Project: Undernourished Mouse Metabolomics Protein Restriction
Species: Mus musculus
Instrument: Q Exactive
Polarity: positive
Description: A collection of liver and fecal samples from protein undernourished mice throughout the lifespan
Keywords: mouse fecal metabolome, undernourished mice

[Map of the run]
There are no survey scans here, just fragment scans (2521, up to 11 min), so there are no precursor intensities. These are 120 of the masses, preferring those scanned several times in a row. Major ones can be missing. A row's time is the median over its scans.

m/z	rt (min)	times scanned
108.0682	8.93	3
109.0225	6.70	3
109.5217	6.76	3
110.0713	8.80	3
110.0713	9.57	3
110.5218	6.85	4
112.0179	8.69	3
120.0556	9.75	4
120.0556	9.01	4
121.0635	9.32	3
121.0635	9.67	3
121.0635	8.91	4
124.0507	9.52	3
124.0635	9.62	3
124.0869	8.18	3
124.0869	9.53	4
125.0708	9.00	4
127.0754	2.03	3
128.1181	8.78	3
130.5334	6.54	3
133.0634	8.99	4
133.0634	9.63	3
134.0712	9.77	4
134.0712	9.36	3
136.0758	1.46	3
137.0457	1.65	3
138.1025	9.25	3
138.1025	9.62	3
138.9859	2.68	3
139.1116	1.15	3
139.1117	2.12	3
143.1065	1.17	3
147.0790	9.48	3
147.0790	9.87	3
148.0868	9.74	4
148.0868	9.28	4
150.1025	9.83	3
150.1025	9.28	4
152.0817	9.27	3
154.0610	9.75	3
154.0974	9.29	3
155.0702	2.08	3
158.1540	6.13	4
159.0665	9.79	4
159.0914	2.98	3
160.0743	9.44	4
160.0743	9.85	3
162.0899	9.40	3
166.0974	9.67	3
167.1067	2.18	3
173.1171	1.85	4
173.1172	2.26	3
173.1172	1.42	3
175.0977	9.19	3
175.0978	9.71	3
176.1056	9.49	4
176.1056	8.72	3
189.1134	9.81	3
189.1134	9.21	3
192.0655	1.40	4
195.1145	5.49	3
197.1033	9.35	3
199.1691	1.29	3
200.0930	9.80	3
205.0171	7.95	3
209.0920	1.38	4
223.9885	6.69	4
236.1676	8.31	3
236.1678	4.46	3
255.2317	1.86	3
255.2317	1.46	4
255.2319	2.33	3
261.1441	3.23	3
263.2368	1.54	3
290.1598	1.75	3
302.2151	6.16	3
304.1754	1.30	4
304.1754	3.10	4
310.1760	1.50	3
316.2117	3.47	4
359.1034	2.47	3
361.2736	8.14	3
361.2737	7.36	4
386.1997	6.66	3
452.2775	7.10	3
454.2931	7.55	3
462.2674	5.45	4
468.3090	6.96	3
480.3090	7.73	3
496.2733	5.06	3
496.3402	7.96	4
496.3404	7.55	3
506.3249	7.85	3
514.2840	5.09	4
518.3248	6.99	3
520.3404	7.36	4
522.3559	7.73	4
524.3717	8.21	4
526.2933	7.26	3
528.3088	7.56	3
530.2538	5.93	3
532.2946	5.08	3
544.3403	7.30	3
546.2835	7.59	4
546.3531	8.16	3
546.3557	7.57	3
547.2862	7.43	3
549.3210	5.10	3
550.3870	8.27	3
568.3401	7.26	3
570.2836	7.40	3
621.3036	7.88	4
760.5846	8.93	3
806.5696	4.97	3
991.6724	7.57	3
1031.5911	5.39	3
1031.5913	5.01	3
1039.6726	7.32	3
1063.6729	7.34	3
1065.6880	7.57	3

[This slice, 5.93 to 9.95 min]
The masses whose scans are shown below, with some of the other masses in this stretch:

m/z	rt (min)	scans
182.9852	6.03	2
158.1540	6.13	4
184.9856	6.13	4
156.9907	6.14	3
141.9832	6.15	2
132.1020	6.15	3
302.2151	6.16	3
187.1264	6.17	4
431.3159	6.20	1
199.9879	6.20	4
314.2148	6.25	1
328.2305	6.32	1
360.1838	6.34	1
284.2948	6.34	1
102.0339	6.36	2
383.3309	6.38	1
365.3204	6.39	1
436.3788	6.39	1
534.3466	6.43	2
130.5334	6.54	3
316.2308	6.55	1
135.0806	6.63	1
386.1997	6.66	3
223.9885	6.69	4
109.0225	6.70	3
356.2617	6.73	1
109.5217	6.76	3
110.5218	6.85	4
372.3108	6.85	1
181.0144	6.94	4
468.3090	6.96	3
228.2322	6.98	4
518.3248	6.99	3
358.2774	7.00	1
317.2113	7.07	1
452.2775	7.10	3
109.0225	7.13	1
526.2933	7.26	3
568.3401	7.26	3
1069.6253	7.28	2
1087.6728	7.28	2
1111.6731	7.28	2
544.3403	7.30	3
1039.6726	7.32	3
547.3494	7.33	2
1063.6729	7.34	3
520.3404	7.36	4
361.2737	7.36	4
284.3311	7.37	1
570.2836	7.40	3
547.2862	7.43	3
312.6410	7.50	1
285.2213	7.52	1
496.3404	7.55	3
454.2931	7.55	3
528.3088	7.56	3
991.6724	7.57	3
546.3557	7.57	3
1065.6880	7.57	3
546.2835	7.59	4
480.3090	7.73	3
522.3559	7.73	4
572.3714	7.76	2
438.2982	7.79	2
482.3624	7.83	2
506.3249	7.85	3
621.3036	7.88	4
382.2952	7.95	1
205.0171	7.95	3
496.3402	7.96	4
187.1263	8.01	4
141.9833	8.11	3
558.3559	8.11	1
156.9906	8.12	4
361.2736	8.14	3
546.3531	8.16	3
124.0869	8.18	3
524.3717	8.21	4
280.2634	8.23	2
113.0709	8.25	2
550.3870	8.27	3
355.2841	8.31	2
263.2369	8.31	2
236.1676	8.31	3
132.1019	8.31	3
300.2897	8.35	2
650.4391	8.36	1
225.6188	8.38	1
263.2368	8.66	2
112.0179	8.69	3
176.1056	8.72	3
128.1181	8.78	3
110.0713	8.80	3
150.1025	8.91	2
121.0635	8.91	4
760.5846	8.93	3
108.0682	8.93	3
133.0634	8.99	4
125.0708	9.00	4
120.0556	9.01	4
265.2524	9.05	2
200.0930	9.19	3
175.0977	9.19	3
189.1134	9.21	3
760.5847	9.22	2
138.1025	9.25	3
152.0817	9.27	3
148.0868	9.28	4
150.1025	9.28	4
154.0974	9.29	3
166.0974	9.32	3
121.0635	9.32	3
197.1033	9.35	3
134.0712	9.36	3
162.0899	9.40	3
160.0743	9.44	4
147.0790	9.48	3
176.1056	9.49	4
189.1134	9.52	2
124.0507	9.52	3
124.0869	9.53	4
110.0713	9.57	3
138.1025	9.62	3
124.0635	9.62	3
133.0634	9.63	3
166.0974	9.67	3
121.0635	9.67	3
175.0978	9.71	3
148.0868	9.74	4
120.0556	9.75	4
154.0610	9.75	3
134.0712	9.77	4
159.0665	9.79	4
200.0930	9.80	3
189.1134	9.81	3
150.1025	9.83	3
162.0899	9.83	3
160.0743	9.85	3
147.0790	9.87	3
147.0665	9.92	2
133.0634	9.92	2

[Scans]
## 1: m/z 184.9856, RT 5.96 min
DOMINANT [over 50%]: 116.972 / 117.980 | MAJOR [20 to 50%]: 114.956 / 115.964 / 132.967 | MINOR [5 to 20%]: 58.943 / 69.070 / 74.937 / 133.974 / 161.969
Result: Likely inorganic or metal-containing ion. Estimated probability 0.80.

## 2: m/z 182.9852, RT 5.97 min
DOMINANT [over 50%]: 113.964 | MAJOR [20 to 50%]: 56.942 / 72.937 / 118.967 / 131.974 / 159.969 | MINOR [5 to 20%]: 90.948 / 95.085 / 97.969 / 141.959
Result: Likely inorganic or metal-containing ion. Estimated probability 0.80.

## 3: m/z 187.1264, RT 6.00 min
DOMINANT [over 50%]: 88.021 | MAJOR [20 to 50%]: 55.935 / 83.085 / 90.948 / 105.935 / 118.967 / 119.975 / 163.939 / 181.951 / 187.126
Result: Composition C9H19N2S+; not identified further. This scan alone may not settle the call. Some main peaks are unassigned, so the spectrum may be mixed.

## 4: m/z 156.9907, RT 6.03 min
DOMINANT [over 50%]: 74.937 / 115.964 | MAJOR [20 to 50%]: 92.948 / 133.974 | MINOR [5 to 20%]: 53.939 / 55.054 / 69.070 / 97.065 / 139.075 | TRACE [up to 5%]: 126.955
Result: Likely inorganic or metal-containing ion. Estimated probability 0.80.

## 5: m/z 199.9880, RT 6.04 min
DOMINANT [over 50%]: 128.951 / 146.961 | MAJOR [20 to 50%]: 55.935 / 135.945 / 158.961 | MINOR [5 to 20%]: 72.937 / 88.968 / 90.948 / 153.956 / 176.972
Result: Likely inorganic or metal-containing ion. Estimated probability 0.80.

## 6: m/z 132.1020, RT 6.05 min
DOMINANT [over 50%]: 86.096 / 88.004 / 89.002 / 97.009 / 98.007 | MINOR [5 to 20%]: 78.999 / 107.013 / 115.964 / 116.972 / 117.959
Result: Composition C6H14NO2+; not identified further. Some main peaks are unassigned, so the spectrum may be mixed.

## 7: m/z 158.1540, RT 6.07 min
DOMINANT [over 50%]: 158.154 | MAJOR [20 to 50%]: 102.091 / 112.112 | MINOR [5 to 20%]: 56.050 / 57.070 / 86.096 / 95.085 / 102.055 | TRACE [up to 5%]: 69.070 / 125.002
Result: C9H20NO+; most likely C9H19NO as [M+H]+. No structure assigned. Estimated probability 0.85.
Peak assignments: 158.154 C9H20NO+ (precursor); 112.112 C7H14N+ (loss of C2H6O); 102.091 C5H12NO+ (loss of C4H8); 95.085 C7H11+; 86.096 C5H12N+ (loss of C4H8O); 69.070 C5H9+ (loss of C4H11NO); 57.070 C4H9+ (loss of C5H11NO); 56.050 C3H6N+ (loss of C6H14O)
Structure candidates for C9H19NO [M+H]+, most likely first: N,N-dibutylformamide, CCCCN(C=O)CCCC (0.11); other (0.89)

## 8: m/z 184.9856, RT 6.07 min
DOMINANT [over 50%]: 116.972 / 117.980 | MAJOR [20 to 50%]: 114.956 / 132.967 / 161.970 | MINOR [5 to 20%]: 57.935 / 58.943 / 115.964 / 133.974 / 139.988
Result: Likely inorganic or metal-containing ion. Estimated probability 0.80.

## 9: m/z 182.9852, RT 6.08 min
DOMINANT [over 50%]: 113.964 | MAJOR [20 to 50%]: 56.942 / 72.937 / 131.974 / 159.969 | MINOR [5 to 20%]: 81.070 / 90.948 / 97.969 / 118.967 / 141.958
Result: Likely inorganic or metal-containing ion. Estimated probability 0.80.

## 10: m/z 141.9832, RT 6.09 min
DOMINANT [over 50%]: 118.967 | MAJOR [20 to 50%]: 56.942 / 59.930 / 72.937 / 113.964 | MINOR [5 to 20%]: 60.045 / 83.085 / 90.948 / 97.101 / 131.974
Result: Likely inorganic or metal-containing ion. Estimated probability 0.80.

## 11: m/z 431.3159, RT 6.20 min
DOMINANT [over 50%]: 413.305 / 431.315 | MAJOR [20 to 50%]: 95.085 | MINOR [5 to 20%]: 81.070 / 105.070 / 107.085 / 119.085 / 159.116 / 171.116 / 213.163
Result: Composition C27H43O4+; not identified further. Estimated probability 1.00. Likely class: Steroids and steroid derivatives.
Peak assignments: 431.315 C27H43O4+ (precursor); 413.305 C27H41O3+ (loss of H2O); 213.163 C16H21+; 171.116 C13H15+; 159.116 C12H15+; 119.085 C9H11+; 107.085 C8H11+; 105.070 C8H9+; 95.085 C7H11+; 81.070 C6H9+

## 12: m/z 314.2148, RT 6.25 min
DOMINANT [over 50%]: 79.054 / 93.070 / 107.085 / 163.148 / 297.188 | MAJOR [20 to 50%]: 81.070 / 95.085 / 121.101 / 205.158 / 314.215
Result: Best ion formula, uncertain: C17H32NO2S+. Estimated probability 0.78.
Peak assignments: 314.215 C17H32NO2S+ (precursor); 297.188 C17H29O2S+ (loss of NH3); 205.158 C14H21O+; 163.148 C12H19+ (loss of C5H13NO2S); 121.101 C9H13+ (loss of C8H19NO2S); 107.085 C8H11+; 95.085 C7H11+; 93.070 C7H9+; 81.070 C6H9+; 79.054 C6H7+

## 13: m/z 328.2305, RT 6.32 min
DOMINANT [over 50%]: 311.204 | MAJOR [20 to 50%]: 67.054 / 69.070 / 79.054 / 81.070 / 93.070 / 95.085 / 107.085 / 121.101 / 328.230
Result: Composition C18H34NO2S+; not identified further. Estimated probability 0.94.
Peak assignments: 328.230 C18H34NO2S+ (precursor); 311.204 C18H31O2S+ (loss of NH3); 121.101 C9H13+; 107.085 C8H11+; 95.085 C7H11+; 93.070 C7H9+; 81.070 C6H9+; 79.054 C6H7+; 69.070 C5H9+; 67.054 C5H7+

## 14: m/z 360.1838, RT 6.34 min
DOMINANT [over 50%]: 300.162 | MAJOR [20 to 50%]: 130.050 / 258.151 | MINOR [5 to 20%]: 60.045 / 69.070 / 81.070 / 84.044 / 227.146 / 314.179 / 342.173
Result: C17H30NO5S+; most likely C17H29NO5S as [M+H]+. No structure assigned. Estimated probability 0.92. Likely class: Carboxylic acids and derivatives.
Peak assignments: 342.173 C17H28NO4S+ (loss of H2O); 300.162 C15H26NO3S+ (loss of C2H4O2); 227.146 C13H23OS+ (loss of C4H7NO4); 130.050 C5H8NO3+; 84.044 C4H6NO+; 81.070 C6H9+; 69.070 C5H9+; 60.045 C2H6NO+
Structure candidates for C17H29NO5S [M+H]+, most likely first: CCCCCCCCC1OC(=O)CC1SCC(NC(C)=O)C(=O)O (in silico) (0.17); other (0.83)

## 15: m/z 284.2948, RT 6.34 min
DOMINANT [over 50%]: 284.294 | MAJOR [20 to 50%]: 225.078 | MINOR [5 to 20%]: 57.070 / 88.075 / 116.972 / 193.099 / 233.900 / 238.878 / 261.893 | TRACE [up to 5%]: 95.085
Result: Best ion formula, uncertain: C18H38NO+.

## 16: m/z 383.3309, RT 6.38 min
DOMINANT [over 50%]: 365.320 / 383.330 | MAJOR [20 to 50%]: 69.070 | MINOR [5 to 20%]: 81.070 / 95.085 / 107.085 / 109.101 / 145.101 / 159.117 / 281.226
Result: Composition C27H43O+; not identified further. Estimated probability 1.00. Likely class: Steroids and steroid derivatives.
Peak assignments: 383.330 C27H43O+ (precursor); 365.320 C27H41+ (loss of H2O); 281.226 C21H29+ (loss of C6H14O); 159.117 C12H15+; 145.101 C11H13+; 109.101 C8H13+; 107.085 C8H11+; 95.085 C7H11+; 81.070 C6H9+; 69.070 C5H9+

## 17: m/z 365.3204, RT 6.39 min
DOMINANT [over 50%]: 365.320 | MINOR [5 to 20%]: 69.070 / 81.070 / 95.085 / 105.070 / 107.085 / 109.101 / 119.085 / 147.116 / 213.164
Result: Composition C27H41+; not identified further. Estimated probability 0.99. Likely class: Steroids and steroid derivatives.
Peak assignments: 365.320 C27H41+ (precursor); 213.164 C16H21+ (loss of C11H20); 147.116 C11H15+; 119.085 C9H11+; 109.101 C8H13+; 107.085 C8H11+; 105.070 C8H9+; 95.085 C7H11+; 81.070 C6H9+; 69.070 C5H9+

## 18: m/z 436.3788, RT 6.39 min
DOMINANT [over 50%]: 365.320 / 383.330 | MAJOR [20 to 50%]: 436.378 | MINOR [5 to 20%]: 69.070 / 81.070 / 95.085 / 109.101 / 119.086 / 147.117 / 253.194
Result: Composition C27H50NO3+; not identified further. Estimated probability 1.00.
Peak assignments: 436.378 C27H50NO3+ (precursor); 383.330 C27H43O+ (loss of 2 H2O + NH3); 365.320 C27H41+; 147.117 C11H15+; 119.086 C9H11+; 109.101 C8H13+; 95.085 C7H11+; 81.070 C6H9+; 69.070 C5H9+

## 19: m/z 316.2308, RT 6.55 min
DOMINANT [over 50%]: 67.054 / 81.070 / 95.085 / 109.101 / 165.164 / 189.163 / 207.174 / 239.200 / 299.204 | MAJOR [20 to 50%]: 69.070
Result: C17H34NO2S+ fits the precursor's mass; [M+H]+ of C17H33NO2S. Structure not assigned.
Peak assignments: 299.204 C17H31O2S+ (loss of NH3); 239.200 C15H27O2+ (loss of C2H7NS); 207.174 C14H23O+; 189.163 C14H21+; 165.164 C12H21+ (loss of C5H13NO2S); 109.101 C8H13+; 95.085 C7H11+; 81.070 C6H9+; 69.070 C5H9+; 67.054 C5H7+

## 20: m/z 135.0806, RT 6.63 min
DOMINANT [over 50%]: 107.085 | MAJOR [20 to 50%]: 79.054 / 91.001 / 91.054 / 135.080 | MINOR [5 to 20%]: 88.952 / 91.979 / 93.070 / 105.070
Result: Composition C9H11O+; not identified further. Estimated probability 1.00.
Peak assignments: 135.080 C9H11O+ (precursor); 107.085 C8H11+ (loss of CO); 105.070 C8H9+ (loss of CH2O); 93.070 C7H9+ (loss of C2H2O); 91.054 C7H7+ (loss of C2H4O); 79.054 C6H7+ (loss of C3H4O)

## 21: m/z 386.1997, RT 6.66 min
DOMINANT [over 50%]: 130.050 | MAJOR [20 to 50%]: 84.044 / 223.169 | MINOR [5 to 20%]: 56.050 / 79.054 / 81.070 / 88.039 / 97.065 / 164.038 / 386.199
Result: C19H32NO5S+; most likely C19H31NO5S as [M+H]+. No structure assigned. Estimated probability 0.80. Likely class: Carboxylic acids and derivatives.
Peak assignments: 386.199 C19H32NO5S+ (precursor); 223.169 C14H23O2+ (loss of C5H9NO3S); 164.038 C5H10NO3S+; 130.050 C5H8NO3+; 97.065 C6H9O+; 88.039 C3H6NO2+; 84.044 C4H6NO+; 81.070 C6H9+; 79.054 C6H7+; 56.050 C3H6N+

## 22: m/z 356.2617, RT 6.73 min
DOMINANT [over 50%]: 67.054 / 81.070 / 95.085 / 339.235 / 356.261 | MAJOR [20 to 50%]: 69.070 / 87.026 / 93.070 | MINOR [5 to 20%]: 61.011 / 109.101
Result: Best formula C20H37NO2S as [M+H]+; not identified further.
Peak assignments: 356.261 C20H38NO2S+ (precursor); 339.235 C20H35O2S+ (loss of NH3); 109.101 C8H13+; 95.085 C7H11+; 93.070 C7H9+; 87.026 C4H7S+; 81.070 C6H9+; 69.070 C5H9+; 67.054 C5H7+; 61.011 C2H5S+

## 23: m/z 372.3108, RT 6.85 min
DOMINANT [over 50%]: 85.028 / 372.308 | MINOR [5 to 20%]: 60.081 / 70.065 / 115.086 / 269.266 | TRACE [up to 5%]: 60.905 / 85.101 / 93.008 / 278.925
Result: Composition C21H42NO4+; not identified further. Estimated probability 0.93. Likely class: Fatty Acyls.
Peak assignments: 372.308 C21H42NO4+ (precursor); 85.101 C6H13+; 85.028 C4H5O2+; 70.065 C4H8N+; 60.081 C3H10N+

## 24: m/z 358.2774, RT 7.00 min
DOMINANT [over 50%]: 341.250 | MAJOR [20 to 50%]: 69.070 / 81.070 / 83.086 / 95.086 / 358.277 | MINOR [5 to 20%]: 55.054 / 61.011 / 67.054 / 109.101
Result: Formula C20H39NO2S ([M+H]+), rings plus double bonds: 2. No structure assigned.
Peak assignments: 358.277 C20H40NO2S+ (precursor); 341.250 C20H37O2S+ (loss of NH3); 109.101 C8H13+; 95.086 C7H11+; 83.086 C6H11+; 81.070 C6H9+; 69.070 C5H9+; 67.054 C5H7+; 61.011 C2H5S+; 55.054 C4H7+

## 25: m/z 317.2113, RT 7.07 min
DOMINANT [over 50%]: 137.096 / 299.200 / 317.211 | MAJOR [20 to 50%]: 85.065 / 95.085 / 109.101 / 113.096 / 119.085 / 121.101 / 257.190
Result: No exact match. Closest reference: Medrysone, CC(=O)C1CCC2C3CC(C)C4=CC(=O)CCC4(C)C3C(O)CC12C ([M+H]+ 345.2424), shifted by -28.0313 (-C2H4). So [M+H]+ of C20H28O3. The scaffold is a hypothesis.
Peak assignments: 317.211 C20H29O3+ (precursor); 299.200 C20H27O2+ (loss of H2O); 257.190 C18H25O+ (loss of C2H4O2); 137.096 C9H13O+ (loss of C11H16O2); 121.101 C9H13+ (loss of C11H16O3); 119.085 C9H11+ (loss of C11H18O3); 109.101 C8H13+; 95.085 C7H11+; 85.065 C5H9O+

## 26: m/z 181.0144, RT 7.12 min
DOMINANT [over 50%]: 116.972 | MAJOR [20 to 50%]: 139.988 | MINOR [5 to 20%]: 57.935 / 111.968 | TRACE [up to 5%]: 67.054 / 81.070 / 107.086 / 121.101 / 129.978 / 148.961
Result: Likely inorganic or metal-containing ion. Estimated probability 0.80.

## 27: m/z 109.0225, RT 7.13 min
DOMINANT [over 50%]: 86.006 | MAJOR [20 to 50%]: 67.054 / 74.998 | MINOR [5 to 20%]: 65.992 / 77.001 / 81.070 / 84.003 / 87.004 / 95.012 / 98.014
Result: No confident match or formula.

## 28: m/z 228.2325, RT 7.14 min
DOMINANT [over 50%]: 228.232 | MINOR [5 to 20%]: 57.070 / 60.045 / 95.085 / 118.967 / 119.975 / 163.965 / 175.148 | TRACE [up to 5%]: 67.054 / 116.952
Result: Composition C14H30NO+; not identified further. This scan alone may not settle the call.

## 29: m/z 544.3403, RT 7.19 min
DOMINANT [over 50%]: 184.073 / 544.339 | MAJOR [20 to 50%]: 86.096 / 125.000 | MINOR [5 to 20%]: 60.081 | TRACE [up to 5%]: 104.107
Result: LPC 20:4, C28H50NO7P, [M+H]+; lysophosphatidylcholine by its class-specific fragments.
Peak assignments: 544.339 C28H51NO7P+ (precursor); 184.073 C5H15NO4P+; 125.000 C2H6O4P+; 86.096 C5H12N+; 60.081 C3H10N+

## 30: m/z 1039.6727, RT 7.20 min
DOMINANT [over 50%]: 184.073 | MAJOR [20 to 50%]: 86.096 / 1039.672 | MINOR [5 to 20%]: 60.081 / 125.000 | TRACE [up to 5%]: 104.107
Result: Best ion formula, uncertain: C52H101N2O14P2+. Estimated probability 0.78. Likely class: Glycerophospholipids.
Peak assignments: 1039.672 C52H101N2O14P2+ (precursor); 184.073 C5H15NO4P+; 125.000 C2H6O4P+; 86.096 C5H12N+; 60.081 C3H10N+

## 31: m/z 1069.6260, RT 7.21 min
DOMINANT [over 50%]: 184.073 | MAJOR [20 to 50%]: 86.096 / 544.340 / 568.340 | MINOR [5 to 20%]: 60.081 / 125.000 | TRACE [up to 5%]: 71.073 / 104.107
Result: Small ions: 86.096 C5H12N+, 60.081 C3H10N+.

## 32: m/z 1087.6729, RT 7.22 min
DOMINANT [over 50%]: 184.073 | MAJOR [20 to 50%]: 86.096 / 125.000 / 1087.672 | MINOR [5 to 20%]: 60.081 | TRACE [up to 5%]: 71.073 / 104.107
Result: Appears at about the same time as scan 29, and the two masses fit one molecule, C28H50NO7P, as [M+H]+ there and [2M+H]+ here. Likely the lipid LPC 20:4 (C28H50NO7P, [2M+H]+). Another ion of the same compound would help confirm this. Estimated probability 0.79.
Peak assignments: 1087.672 C56H101N2O14P2+ (precursor); 184.073 C5H15NO4P+; 125.000 C2H6O4P+; 86.096 C5H12N+; 60.081 C3H10N+

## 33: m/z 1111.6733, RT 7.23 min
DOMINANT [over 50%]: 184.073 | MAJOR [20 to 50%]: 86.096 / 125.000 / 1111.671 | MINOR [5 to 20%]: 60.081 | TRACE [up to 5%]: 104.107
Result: Small ions: 86.096 C5H12N+, 60.081 C3H10N+.

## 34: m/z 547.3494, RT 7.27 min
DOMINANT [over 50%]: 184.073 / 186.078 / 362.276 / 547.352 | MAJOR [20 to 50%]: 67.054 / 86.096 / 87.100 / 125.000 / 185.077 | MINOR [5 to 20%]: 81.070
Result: Small ions: 86.096 C5H12N+, 81.070 C6H9+, 67.054 C5H7+.

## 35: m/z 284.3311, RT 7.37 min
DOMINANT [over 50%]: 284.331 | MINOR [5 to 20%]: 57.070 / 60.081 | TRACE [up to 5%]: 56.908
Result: Composition C19H42N+; not identified further. Estimated probability 1.00.
Peak assignments: 284.331 C19H42N+ (precursor); 60.081 C3H10N+; 57.070 C4H9+

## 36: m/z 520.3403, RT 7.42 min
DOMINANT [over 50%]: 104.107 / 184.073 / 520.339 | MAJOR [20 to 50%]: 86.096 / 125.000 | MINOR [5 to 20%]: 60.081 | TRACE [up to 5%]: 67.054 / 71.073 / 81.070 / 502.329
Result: LPC 18:2, C26H50NO7P, [M+H]+; lysophosphatidylcholine by its class-specific fragments. Double-bond position and branching are not determined.
Peak assignments: 520.339 C26H51NO7P+ (precursor); 184.073 C5H15NO4P+; 125.000 C2H6O4P+; 104.107 C5H14NO+; 86.096 C5H12N+; 60.081 C3H10N+

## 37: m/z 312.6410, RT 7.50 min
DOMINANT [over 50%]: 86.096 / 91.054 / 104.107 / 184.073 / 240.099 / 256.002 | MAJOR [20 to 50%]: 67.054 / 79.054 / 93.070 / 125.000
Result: Small ions: 104.107 C5H14NO+, 93.070 C7H9+, 91.054 C7H7+, 86.096 C5H12N+, 79.054 C6H7+, 67.054 C5H7+. Possible markers: 104.107 (choline), 91.054 (benzyl or tropylium).

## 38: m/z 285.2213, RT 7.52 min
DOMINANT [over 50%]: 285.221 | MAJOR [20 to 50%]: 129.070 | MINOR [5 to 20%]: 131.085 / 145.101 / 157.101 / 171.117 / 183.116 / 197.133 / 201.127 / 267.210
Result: Composition C20H29O+; not identified further. Estimated probability 1.00.
Peak assignments: 285.221 C20H29O+ (precursor); 267.210 C20H27+ (loss of H2O); 201.127 C14H17O+ (loss of C6H12); 197.133 C15H17+ (loss of C5H12O); 183.116 C14H15+ (loss of C6H14O); 171.117 C13H15+ (loss of C7H14O); 157.101 C12H13+ (loss of C8H16O); 145.101 C11H13+ (loss of C9H16O); 131.085 C10H11+ (loss of C10H18O); 129.070 C10H9+ (loss of C10H20O)

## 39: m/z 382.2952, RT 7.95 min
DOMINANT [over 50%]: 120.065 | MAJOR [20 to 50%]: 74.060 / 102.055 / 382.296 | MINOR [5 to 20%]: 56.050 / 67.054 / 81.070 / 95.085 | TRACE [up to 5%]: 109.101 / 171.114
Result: Composition C22H40NO4+; not identified further. Estimated probability 1.00.
Peak assignments: 382.296 C22H40NO4+ (precursor); 120.065 C4H10NO3+; 109.101 C8H13+; 102.055 C4H8NO2+; 95.085 C7H11+; 81.070 C6H9+; 74.060 C3H8NO+; 67.054 C5H7+; 56.050 C3H6N+

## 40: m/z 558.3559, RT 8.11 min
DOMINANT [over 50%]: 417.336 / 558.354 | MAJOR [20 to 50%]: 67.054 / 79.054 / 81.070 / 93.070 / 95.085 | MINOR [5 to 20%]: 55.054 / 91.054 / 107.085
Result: Lipid: LPE 24:4 (C29H52NO7P, [M+H]+).
Peak assignments: 558.354 C29H53NO7P+ (precursor); 417.336 C27H45O3+ (loss of C2H8NO4P); 107.085 C8H11+; 95.085 C7H11+; 93.070 C7H9+; 91.054 C7H7+; 81.070 C6H9+; 79.054 C6H7+; 67.054 C5H7+; 55.054 C4H7+

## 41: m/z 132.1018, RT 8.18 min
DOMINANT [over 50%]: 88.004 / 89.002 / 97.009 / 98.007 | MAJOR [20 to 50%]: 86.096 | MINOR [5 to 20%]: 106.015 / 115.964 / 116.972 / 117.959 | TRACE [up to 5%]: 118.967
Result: Composition C6H14NO2+; not identified further. Some main peaks are unassigned, so the spectrum may be mixed.

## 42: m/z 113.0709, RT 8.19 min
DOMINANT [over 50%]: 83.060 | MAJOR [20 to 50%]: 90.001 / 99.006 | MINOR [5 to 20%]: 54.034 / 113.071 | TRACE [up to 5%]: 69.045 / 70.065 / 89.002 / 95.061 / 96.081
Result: C5H9N2O+; most likely C5H8N2O as [M+H]+. No structure assigned. This scan alone may not settle the call. Estimated probability 0.72.
Peak assignments: 113.071 C5H9N2O+ (precursor); 83.060 C4H7N2+ (loss of CH2O); 54.034 C3H4N+ (loss of C2H5NO)

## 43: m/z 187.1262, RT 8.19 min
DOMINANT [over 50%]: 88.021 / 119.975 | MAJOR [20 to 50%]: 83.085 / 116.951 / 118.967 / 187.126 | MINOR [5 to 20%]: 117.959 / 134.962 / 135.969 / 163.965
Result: Likely 3-cyclohexyl-1,1-dimethylthiourea, CN(C)C(=S)NC1CCCCC1 (C9H18N2S, [M+H]+). Estimated probability 0.72.
Peak assignments: 187.126 C9H19N2S+ (precursor); 88.021 C3H6NS+ (loss of C6H13N); 83.085 C6H11+ from *C1CCCCC1
Structure candidates for C9H18N2S [M+H]+, most likely first: 3-cyclohexyl-1,1-dimethylthiourea, CN(C)C(=S)NC1CCCCC1 (0.72); other (0.28)

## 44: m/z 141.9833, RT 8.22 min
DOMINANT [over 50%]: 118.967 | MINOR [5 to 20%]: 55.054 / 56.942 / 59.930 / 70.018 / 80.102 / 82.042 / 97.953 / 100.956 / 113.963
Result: Likely inorganic or metal-containing ion. Estimated probability 0.80.

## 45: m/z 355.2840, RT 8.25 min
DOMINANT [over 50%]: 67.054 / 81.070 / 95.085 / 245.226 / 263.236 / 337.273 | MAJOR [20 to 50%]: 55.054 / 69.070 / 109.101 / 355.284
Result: C21H39O4+; most likely C21H38O4 as [M+H]+. No structure assigned. Estimated probability 0.97.
Peak assignments: 355.284 C21H39O4+ (precursor); 337.273 C21H37O3+ (loss of H2O); 263.236 C18H31O+ (loss of C3H8O3); 245.226 C18H29+; 109.101 C8H13+; 95.085 C7H11+; 81.070 C6H9+; 69.070 C5H9+; 67.054 C5H7+; 55.054 C4H7+

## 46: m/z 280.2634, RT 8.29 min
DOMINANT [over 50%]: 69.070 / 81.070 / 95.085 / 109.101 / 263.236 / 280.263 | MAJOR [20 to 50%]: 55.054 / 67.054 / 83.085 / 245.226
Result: Tentatively the lipid FA 18:2 amide (C18H33NO, [M+H]+). Estimated probability 0.66.
Peak assignments: 280.263 C18H34NO+ (precursor); 263.236 C18H31O+ (loss of NH3); 245.226 C18H29+ (loss of H2O + NH3); 109.101 C8H13+ (loss of C10H21NO); 95.085 C7H11+ (loss of C11H23NO); 83.085 C6H11+ (loss of C12H23NO); 81.070 C6H9+ (loss of C12H25NO); 69.070 C5H9+; 67.054 C5H7+; 55.054 C4H7+

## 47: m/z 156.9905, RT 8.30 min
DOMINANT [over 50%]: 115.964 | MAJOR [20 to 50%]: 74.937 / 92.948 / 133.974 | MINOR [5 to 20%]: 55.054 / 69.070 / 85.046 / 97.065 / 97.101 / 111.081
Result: Likely inorganic or metal-containing ion. Estimated probability 0.80.

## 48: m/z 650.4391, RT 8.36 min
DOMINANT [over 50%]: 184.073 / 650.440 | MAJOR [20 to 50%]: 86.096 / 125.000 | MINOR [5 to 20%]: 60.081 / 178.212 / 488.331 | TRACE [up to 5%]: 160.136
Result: Tentatively the lipid PC 25:1;O (C33H65NO9P, [M]+). Estimated probability 0.70.
Peak assignments: 650.440 C33H65NO9P+ (precursor); 184.073 C5H15NO4P+; 125.000 C2H6O4P+; 86.096 C5H12N+; 60.081 C3H10N+

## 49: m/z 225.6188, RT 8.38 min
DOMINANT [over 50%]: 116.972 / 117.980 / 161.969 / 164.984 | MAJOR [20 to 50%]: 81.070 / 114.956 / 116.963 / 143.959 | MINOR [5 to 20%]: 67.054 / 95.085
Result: Likely inorganic or metal-containing ion. Estimated probability 0.80.

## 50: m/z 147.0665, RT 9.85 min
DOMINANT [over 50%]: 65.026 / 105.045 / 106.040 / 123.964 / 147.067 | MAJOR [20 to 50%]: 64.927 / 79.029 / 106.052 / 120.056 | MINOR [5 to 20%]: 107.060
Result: Composition C7H7N4+; not identified further. Estimated probability 0.99.
Peak assignments: 147.067 C7H7N4+ (precursor); 120.056 C6H6N3+ (loss of HCN); 107.060 C6H7N2+ (loss of CN2); 106.052 C6H6N2+•; 106.040 C5H4N3+ (loss of C2H3N); 105.045 C6H5N2+ (loss of CH2N2); 79.029 C4H3N2+ (loss of C3H4N2); 65.026 C4H3N+•

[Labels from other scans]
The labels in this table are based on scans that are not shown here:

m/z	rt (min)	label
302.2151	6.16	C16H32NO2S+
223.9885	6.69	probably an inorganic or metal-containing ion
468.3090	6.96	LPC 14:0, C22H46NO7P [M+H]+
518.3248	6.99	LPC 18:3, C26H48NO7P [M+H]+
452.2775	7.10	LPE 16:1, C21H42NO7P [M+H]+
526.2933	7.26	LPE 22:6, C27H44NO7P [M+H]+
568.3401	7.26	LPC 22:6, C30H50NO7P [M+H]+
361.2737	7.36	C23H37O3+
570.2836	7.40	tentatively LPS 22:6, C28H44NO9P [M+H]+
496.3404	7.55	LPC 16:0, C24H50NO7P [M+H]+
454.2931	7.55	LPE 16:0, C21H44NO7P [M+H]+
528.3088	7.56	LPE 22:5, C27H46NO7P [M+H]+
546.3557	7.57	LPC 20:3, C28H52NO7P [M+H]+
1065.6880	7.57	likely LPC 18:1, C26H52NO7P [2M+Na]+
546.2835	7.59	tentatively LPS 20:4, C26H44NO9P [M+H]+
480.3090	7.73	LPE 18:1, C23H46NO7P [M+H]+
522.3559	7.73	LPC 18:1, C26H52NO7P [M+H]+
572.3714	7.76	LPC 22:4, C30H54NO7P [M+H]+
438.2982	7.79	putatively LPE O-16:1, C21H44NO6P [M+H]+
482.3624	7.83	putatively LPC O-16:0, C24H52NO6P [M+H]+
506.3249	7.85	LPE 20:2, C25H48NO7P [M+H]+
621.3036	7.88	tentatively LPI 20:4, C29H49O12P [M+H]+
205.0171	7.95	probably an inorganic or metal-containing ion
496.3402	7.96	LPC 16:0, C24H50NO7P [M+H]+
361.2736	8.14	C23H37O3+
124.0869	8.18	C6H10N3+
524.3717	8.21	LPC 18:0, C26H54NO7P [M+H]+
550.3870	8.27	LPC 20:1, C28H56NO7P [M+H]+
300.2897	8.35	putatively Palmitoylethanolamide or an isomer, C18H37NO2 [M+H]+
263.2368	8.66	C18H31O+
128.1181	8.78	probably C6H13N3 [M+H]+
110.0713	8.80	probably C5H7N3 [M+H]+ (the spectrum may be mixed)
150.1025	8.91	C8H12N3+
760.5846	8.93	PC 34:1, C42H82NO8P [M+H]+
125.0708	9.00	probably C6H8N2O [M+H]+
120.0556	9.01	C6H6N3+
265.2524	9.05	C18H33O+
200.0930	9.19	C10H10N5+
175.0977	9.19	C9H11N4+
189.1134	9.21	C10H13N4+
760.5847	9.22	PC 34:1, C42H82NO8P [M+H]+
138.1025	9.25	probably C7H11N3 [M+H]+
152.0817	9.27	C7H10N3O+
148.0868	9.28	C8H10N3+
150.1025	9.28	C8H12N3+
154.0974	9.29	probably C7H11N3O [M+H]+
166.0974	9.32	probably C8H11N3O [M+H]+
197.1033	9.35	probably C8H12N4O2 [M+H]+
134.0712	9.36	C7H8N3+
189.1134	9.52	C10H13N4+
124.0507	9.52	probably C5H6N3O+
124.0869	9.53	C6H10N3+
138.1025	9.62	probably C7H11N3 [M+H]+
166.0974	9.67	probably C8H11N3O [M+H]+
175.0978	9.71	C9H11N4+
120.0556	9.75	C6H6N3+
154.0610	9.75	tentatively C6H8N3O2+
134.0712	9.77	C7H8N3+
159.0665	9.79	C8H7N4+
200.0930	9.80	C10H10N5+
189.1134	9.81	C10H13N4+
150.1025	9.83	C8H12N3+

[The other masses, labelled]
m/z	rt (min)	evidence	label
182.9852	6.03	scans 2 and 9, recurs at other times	probably an inorganic or metal-containing ion (perhaps background, or a peak's tail)
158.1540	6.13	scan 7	probably C9H19NO [M+H]+
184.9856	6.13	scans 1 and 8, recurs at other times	probably an inorganic or metal-containing ion (perhaps background, or a peak's tail)
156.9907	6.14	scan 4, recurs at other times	probably an inorganic or metal-containing ion (perhaps background, or a peak's tail)
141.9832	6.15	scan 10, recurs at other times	probably an inorganic or metal-containing ion (perhaps background, or a peak's tail)
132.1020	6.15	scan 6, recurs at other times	probably C6H14NO2+ (the spectrum may be mixed) (perhaps background, or a peak's tail)
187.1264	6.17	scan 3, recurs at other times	probably C9H19N2S+ (the spectrum may be mixed) (perhaps background, or a peak's tail)
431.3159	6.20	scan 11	C27H43O4+
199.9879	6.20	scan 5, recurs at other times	probably an inorganic or metal-containing ion (perhaps background, or a peak's tail)
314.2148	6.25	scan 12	tentatively C17H32NO2S+
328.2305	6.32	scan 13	C18H34NO2S+
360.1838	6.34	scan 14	probably C17H29NO5S [M+H]+
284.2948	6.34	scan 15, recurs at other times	tentatively C18H38NO+ (perhaps background, or a peak's tail)
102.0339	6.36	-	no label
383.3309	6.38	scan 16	C27H43O+
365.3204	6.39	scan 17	C27H41+
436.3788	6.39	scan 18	C27H50NO3+
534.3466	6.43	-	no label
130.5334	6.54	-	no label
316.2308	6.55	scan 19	probably C17H33NO2S [M+H]+
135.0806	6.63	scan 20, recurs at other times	C9H11O+ (perhaps background, or a peak's tail)
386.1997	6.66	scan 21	probably C19H31NO5S [M+H]+
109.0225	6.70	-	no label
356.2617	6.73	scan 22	probably C20H37NO2S [M+H]+
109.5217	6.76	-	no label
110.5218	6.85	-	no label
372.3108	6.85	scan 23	C21H42NO4+
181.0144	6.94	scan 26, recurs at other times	probably an inorganic or metal-containing ion (perhaps background, or a peak's tail)
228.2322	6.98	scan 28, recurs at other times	probably C14H30NO+ (perhaps background, or a peak's tail)
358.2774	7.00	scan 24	probably C20H39NO2S [M+H]+
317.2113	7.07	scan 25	probably C20H28O3 [M+H]+
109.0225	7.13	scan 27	no label
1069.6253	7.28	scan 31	no label
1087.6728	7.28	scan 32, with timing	probably [2M+H]+ of the molecule that gives 544.3403 (LPC 20:4)
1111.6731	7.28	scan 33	no label
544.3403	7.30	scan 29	LPC 20:4, C28H50NO7P [M+H]+
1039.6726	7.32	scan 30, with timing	probably [2M+H]+ of the molecule that gives 520.3404 (LPC 18:2)
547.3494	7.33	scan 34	no label
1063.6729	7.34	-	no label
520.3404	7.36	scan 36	LPC 18:2, C26H50NO7P [M+H]+
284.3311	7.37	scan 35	C19H42N+
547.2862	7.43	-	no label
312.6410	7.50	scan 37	no label
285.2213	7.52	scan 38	C20H29O+
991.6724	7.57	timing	probably [2M+H]+ of the molecule that gives 496.3404 (LPC 16:0)
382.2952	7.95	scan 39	C22H40NO4+
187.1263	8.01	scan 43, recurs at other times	likely 3-cyclohexyl-1,1-dimethylthiourea, C9H18N2S [M+H]+ (perhaps background, or a peak's tail)
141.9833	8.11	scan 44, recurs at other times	probably an inorganic or metal-containing ion (perhaps background, or a peak's tail)
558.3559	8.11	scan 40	LPE 24:4, C29H52NO7P [M+H]+
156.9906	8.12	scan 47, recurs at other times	probably an inorganic or metal-containing ion (perhaps background, or a peak's tail)
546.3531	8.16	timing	probably [M+Na]+ of the molecule that gives 524.3717 (LPC 18:0)
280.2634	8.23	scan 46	tentatively FA 18:2 amide, C18H33NO [M+H]+
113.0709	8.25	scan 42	probably C5H8N2O [M+H]+
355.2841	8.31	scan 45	probably C21H38O4 [M+H]+
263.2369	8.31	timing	probably [M+H-NH3]+ of the molecule that gives 280.2634 (tentatively FA 18:2 amide)
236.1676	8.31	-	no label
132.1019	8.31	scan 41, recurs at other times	probably C6H14NO2+ (the spectrum may be mixed) (perhaps background, or a peak's tail)
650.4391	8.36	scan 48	tentatively PC 25:1;O, C33H65NO9P [M]+
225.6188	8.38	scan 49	probably an inorganic or metal-containing ion
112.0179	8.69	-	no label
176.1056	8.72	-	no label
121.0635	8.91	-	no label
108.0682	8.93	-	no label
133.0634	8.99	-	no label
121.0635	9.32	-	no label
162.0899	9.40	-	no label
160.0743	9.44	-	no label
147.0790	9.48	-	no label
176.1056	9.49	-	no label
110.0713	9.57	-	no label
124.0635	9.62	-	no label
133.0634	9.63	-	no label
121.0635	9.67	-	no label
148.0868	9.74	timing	probably [M+H-H2O]+ of the molecule that gives 166.0974 (C8H11N3O)
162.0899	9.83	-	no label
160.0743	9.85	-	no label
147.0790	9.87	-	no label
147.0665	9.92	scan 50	C7H7N4+
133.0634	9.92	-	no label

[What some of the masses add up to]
- At 7.30 min, 2 masses probably come from one molecule, LPC 20:4 (C28H50NO7P): 544.3403 [M+H]+ and 1087.6728 [2M+H]+.
- At 7.36 min, 2 masses probably come from one molecule, LPC 18:2 (C26H50NO7P): 520.3404 [M+H]+ and 1039.6726 [2M+H]+.
- At 7.55 min, 2 masses probably come from one molecule, LPC 16:0 (C24H50NO7P): 496.3404 [M+H]+ and 991.6724 [2M+H]+.
- At 8.21 min, 2 masses probably come from one molecule, LPC 18:0 (C26H54NO7P): 524.3717 [M+H]+ and 546.3531 [M+Na]+.
- At 8.23 min, 2 masses probably come from one molecule, tentatively FA 18:2 amide (C18H33NO): 280.2634 [M+H]+ and 263.2369 [M+H-NH3]+.
- At 9.67 min, 2 masses probably come from one molecule, C8H11N3O: 166.0974 [M+H]+ and 148.0868 [M+H-H2O]+.